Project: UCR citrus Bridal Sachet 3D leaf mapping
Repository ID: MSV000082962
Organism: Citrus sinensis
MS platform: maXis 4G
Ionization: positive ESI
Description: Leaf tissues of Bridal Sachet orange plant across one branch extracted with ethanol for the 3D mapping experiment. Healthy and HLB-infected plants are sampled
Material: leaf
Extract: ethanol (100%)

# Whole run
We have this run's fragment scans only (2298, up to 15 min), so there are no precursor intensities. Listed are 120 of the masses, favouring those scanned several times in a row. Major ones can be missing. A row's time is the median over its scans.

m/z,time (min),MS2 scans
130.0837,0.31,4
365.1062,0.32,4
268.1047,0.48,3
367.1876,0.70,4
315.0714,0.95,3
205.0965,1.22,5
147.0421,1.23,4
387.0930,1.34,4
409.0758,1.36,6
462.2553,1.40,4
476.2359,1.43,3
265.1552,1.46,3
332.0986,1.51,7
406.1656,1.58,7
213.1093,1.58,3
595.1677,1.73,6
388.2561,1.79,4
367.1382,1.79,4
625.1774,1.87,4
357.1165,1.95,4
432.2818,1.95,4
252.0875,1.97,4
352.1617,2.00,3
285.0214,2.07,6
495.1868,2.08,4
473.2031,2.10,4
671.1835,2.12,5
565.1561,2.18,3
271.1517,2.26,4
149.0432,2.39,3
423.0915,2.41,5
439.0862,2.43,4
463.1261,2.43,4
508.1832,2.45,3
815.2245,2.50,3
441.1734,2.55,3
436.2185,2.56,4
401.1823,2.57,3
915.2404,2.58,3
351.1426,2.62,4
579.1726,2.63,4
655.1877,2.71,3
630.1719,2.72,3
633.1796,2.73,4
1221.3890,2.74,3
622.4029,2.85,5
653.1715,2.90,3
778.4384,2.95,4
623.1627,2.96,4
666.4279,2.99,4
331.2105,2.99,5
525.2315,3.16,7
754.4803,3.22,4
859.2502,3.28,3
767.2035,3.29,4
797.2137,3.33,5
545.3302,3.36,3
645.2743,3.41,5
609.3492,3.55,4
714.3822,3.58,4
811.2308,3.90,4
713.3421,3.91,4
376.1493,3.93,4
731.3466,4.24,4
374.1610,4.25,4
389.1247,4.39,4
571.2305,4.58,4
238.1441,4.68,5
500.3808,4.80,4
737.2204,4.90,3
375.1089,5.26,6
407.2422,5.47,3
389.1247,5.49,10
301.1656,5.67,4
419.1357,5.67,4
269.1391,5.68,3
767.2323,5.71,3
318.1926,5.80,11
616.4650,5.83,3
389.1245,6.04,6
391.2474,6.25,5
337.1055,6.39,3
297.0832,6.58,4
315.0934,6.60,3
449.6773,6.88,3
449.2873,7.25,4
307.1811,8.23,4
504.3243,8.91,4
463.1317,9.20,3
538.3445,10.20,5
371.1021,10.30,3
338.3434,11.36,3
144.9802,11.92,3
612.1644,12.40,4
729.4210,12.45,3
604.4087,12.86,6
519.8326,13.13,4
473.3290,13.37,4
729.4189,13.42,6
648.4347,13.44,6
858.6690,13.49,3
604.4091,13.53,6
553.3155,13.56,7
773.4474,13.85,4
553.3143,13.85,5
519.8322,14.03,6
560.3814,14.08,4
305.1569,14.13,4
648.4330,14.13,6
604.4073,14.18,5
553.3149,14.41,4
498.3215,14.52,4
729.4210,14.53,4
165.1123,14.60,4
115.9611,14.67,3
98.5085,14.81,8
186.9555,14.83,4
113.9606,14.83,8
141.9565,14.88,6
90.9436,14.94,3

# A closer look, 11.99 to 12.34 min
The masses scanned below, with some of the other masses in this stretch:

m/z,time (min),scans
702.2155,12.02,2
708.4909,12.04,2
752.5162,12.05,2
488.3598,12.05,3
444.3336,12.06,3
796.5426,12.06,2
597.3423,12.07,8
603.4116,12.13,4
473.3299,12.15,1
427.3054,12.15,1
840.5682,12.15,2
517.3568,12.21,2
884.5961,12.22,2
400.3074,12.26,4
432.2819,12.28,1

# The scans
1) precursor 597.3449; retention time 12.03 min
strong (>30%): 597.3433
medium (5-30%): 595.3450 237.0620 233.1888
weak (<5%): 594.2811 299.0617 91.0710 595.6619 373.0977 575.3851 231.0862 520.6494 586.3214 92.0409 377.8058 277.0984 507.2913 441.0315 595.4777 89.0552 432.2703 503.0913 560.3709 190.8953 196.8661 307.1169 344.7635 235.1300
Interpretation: Ion formula C30H54KO9+; adduct and structure open. Another ion of the same compound would help confirm this.

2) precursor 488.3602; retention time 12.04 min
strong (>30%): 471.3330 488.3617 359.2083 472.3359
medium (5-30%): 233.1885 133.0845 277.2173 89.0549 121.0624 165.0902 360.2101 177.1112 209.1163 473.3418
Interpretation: Likely CC(C)(C)CC(C)(C)c1ccc(OCCOCCOCCOCCOCCOCCO)cc1 (C26H46O7, [M+NH4]+). Class: Benzene and substituted derivatives.
Annotated peaks: 488.3617 precursor; 471.3330 C26H47O7+ loss of NH3; 359.2083 C18H31O7+ (piece *c1ccc(OCCOCCOCCOCCOCCOCCO)cc1); 233.1885 C16H25O+ (piece *CCOc1ccc(C(C)(C)CC(C)(C)C)cc1); 209.1163 C12H17O3+; 165.0902 C10H13O2+
Candidates for C26H46O7 [M+NH4]+, with the chance of each: CC(C)(C)CC(C)(C)c1ccc(OCCOCCOCCOCCOCCOCCO)cc1 75%; none of these 25%

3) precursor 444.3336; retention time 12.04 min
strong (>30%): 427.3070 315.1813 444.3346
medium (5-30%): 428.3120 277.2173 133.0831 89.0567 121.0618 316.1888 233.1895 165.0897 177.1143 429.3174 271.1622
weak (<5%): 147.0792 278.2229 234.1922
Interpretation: Likely CC(C)(C)CC(C)(C)c1ccc(OCCOCCOCCOCCOCCO)cc1 (C24H42O6, [M+NH4]+).
Annotated peaks: 427.3070 C24H43O6+ loss of NH3; 315.1813 C16H27O6+ (piece *c1ccc(OCCOCCOCCOCCOCCO)cc1); 233.1895 C16H25O+ (piece *CCOc1ccc(C(C)(C)CC(C)(C)C)cc1); 165.0897 C10H13O2+; 147.0792 C10H11O+
Candidates for C24H42O6 [M+NH4]+, with the chance of each: CC(C)(C)CC(C)(C)c1ccc(OCCOCCOCCOCCOCCO)cc1 74%; CCCCCC(C)(C)c1ccc(OCCOCCOCCOCCOCCO)cc1 5%; none of these 21%

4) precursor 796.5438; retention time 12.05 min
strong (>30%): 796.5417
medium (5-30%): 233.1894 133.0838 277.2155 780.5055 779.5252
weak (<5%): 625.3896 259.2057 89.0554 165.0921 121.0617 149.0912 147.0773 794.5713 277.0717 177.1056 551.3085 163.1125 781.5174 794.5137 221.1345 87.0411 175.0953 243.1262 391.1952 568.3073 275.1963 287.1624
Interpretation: Ion formula C40H78NO14+; adduct and structure open. This scan alone may not settle the call.
Annotated peaks: 796.5417 precursor; 780.5055 C39H74NO14+ loss of CH4; 551.3085 C26H47O12+; 391.1952 C18H31O9+; 287.1624 C18H23O3+; 277.2155 C18H29O2+; 259.2057 C18H27O+; 233.1894 C16H25O+; 175.0953 C8H15O4+; 163.1125 C11H15O+

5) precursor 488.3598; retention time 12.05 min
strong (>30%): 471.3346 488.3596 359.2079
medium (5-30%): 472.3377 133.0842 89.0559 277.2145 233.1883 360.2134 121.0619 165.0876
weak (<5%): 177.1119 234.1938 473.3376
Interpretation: Ion formula C26H50NO7+; adduct and structure open. This scan alone may not settle the call.

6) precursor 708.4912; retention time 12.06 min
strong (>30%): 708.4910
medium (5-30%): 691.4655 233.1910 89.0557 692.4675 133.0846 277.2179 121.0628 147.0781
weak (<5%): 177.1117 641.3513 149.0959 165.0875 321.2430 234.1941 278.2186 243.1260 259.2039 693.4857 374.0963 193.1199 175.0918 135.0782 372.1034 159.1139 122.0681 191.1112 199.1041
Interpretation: Tentatively Octoxynol-11, CC(C)(C)CC(C)(C)c1ccc(OCCOCCOCCOCCOCCOCCOCCOCCOCCOCCOCCO)cc1 (C36H66O12, [M+NH4]+).
Annotated peaks: 708.4910 precursor; 691.4655 C36H67O12+ loss of NH3; 321.2430 C20H33O3+; 277.2179 C18H29O2+; 259.2039 C18H27O+; 233.1910 C16H25O+; 193.1199 C12H17O2+; 177.1117 C8H17O4+; 149.0959 C10H13O+; 133.0846 C6H13O3+; 121.0628 C8H9O+
Candidates for C36H66O12 [M+NH4]+, with the chance of each: Octoxynol-11, CC(C)(C)CC(C)(C)c1ccc(OCCOCCOCCOCCOCCOCCOCCOCCOCCOCCOCCO)cc1 51%; CCCCCCCCc1ccc(OCCOCCOCCOCCOCCOCCOCCOCCOCCOCCOCCO)cc1 11%; none of these 38%

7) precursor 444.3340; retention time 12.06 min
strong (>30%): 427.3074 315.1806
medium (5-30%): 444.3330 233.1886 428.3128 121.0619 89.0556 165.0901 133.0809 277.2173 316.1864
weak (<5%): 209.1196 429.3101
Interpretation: Likely CC(C)(C)CC(C)(C)c1ccc(OCCOCCOCCOCCOCCO)cc1 (C24H42O6, [M+NH4]+). Class: Benzene and substituted derivatives.
Annotated peaks: 444.3330 precursor; 427.3074 C24H43O6+ loss of NH3; 315.1806 C16H27O6+ (piece *c1ccc(OCCOCCOCCOCCOCCO)cc1); 233.1886 C16H25O+ (piece *CCOc1ccc(C(C)(C)CC(C)(C)C)cc1); 165.0901 C10H13O2+
Candidates for C24H42O6 [M+NH4]+, with the chance of each: CC(C)(C)CC(C)(C)c1ccc(OCCOCCOCCOCCOCCO)cc1 74%; CCCCCC(C)(C)c1ccc(OCCOCCOCCOCCOCCO)cc1 5%; none of these 21%

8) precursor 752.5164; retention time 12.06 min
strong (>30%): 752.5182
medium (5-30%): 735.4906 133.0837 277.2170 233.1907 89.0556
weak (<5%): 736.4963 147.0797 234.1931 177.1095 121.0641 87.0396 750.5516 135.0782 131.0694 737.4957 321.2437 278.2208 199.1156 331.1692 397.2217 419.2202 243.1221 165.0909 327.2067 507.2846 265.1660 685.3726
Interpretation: Tentatively CC(C)(C)CC(C)(C)c1ccc(OCCOCCOCCOCCOCCOCCOCCOCCOCCOCCOCCOCCO)cc1 or a related isomer (C38H70O13, [M+NH4]+).
Annotated peaks: 752.5182 precursor; 735.4906 C38H71O13+ loss of NH3; 397.2217 C21H33O7+; 331.1692 C23H23O2+; 327.2067 C25H27+; 277.2170 C18H29O2+; 243.1221 C12H19O5+; 233.1907 C16H25O+; 165.0909 C10H13O2+; 147.0797 C10H11O+; 131.0694 C6H11O3+; 121.0641 C8H9O+
Candidates for C38H70O13 [M+NH4]+, with the chance of each: CC(C)(C)CC(C)(C)c1ccc(OCCOCCOCCOCCOCCOCCOCCOCCOCCOCCOCCOCCO)cc1 46%; CCCCCCCCc1ccc(OCCOCCOCCOCCOCCOCCOCCOCCOCCOCCOCCOCCO)cc1 12%; none of these 42%

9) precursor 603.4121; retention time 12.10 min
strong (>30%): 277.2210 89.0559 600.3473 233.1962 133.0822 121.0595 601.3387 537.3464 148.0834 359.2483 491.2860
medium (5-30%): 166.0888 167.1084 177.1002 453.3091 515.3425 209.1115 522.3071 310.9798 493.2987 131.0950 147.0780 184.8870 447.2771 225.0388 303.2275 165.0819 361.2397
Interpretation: Best ion formula, uncertain: C32H59O10+. This scan alone may not settle the call. Some main peaks are unassigned, so the spectrum may be mixed.

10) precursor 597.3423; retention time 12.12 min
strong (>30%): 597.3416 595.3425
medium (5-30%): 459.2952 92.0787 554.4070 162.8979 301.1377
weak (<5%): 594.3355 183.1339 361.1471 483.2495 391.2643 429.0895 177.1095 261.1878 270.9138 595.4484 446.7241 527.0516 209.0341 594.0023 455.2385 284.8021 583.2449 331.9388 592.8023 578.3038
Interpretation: Best ion formula, uncertain: C30H54KO9+. Another ion of the same compound would help confirm this.

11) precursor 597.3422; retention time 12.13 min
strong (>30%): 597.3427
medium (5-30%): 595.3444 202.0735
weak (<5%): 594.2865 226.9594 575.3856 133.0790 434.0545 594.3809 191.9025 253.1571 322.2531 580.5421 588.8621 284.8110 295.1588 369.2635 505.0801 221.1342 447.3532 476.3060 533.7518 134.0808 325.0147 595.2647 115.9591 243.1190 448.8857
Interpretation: Best ion formula, uncertain: C30H54KO9+. Another ion of the same compound would help confirm this.

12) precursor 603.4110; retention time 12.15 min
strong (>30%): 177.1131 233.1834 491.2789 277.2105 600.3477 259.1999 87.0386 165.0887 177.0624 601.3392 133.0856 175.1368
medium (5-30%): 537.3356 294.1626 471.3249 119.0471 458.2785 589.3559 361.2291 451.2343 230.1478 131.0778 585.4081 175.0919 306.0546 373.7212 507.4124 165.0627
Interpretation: Best ion formula, uncertain: C32H59O10+. This scan alone may not settle the call. Some main peaks are unassigned, so the spectrum may be mixed.

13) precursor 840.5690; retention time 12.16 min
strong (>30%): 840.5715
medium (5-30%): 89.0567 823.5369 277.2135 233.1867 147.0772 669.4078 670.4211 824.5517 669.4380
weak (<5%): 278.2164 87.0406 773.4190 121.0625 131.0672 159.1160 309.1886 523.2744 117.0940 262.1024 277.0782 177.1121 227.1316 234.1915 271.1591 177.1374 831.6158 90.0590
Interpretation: Ion formula C42H82NO15+; adduct and structure open. This scan alone may not settle the call.

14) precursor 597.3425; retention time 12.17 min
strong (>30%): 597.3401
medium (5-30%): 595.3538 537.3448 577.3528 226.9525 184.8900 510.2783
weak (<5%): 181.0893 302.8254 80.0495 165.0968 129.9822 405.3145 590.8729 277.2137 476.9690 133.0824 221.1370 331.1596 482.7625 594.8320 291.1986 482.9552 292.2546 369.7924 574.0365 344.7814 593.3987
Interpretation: Best ion formula, uncertain: C30H54KO9+. Another ion of the same compound would help confirm this.

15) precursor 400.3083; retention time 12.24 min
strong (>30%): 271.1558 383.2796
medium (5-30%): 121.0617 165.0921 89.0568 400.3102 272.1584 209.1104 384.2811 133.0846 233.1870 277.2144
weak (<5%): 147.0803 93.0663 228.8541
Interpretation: Best ion formula, uncertain: C22H42NO5+. This scan alone may not settle the call.

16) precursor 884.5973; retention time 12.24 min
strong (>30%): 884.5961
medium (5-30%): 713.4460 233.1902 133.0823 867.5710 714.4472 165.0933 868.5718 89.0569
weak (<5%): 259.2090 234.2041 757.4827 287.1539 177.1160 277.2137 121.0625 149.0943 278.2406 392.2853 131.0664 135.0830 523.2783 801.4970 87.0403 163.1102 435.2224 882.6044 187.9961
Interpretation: Mass differences fit NH3 to 867.5710.

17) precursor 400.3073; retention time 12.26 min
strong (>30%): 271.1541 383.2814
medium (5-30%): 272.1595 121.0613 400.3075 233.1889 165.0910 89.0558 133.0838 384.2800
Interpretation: Best ion formula, uncertain: C22H42NO5+. This scan alone may not settle the call.
Annotated peaks: 400.3075 precursor; 383.2814 C22H39O5+ loss of NH3; 271.1541 C14H23O5+; 165.0910 C10H13O2+

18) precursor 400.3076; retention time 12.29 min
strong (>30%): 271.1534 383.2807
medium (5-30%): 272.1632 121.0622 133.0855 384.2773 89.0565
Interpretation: Tentatively Triton X-45(n=4), CC(C)(C)CC(C)(C)c1ccc(OCCOCCOCCOCCO)cc1 (C22H38O5, [M+NH4]+). Class: Benzene and substituted derivatives.
Annotated peaks: 383.2807 C22H39O5+ loss of NH3; 271.1534 C14H23O5+
Candidates for C22H38O5 [M+NH4]+, with the chance of each: Triton X-45(n=4), CC(C)(C)CC(C)(C)c1ccc(OCCOCCOCCOCCO)cc1 65%; CCCCCC(C)(C)c1ccc(OCCOCCOCCOCCO)cc1 3%; none of these 32%

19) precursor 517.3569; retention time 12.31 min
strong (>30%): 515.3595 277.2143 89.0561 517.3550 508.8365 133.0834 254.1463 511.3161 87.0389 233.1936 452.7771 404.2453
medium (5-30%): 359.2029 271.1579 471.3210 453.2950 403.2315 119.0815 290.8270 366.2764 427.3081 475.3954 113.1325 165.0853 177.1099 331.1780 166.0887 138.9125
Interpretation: Best ion formula, uncertain: C31H49O6+. This scan alone may not settle the call. Some main peaks are unassigned, so the spectrum may be mixed.

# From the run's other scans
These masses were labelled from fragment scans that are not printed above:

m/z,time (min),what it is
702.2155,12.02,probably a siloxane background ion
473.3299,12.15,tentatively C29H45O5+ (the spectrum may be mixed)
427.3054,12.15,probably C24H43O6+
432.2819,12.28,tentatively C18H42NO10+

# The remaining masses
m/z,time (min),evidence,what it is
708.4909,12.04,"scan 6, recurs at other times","tentatively Octoxynol-11, C36H66O12 [M+NH4]+, usually a lab contaminant (perhaps background, or a peak's tail)"
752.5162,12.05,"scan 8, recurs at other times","tentatively CC(C)(C)CC(C)(C)c1ccc(OCCOCCOCCOCCOCCOCCOCCOCCOCCOCCOCCOCCO)cc1 or an isomer, C38H70O13 [M+NH4]+, usually a lab contaminant (perhaps background, or a peak's tail)"
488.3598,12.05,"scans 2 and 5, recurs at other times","likely CC(C)(C)CC(C)(C)c1ccc(OCCOCCOCCOCCOCCOCCO)cc1, C26H46O7 [M+NH4]+, usually a lab contaminant (perhaps background, or a peak's tail)"
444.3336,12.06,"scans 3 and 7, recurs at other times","likely CC(C)(C)CC(C)(C)c1ccc(OCCOCCOCCOCCOCCO)cc1, C24H42O6 [M+NH4]+, usually a lab contaminant (perhaps background, or a peak's tail)"
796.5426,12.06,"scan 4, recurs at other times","probably C40H78NO14+ (perhaps background, or a peak's tail)"
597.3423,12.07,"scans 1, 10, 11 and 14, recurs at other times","probably C30H54KO9+ (perhaps background, or a peak's tail)"
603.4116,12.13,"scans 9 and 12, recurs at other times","tentatively C32H59O10+ (the spectrum may be mixed) (perhaps background, or a peak's tail)"
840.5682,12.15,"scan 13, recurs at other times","probably C42H82NO15+ (perhaps background, or a peak's tail)"
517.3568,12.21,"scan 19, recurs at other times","tentatively C31H49O6+ (the spectrum may be mixed) (perhaps background, or a peak's tail)"
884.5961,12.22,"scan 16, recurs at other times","unlabelled (perhaps background, or a peak's tail)"
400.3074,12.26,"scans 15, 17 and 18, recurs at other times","tentatively Triton X-45(n=4), C22H38O5 [M+NH4]+, usually a lab contaminant (perhaps background, or a peak's tail)"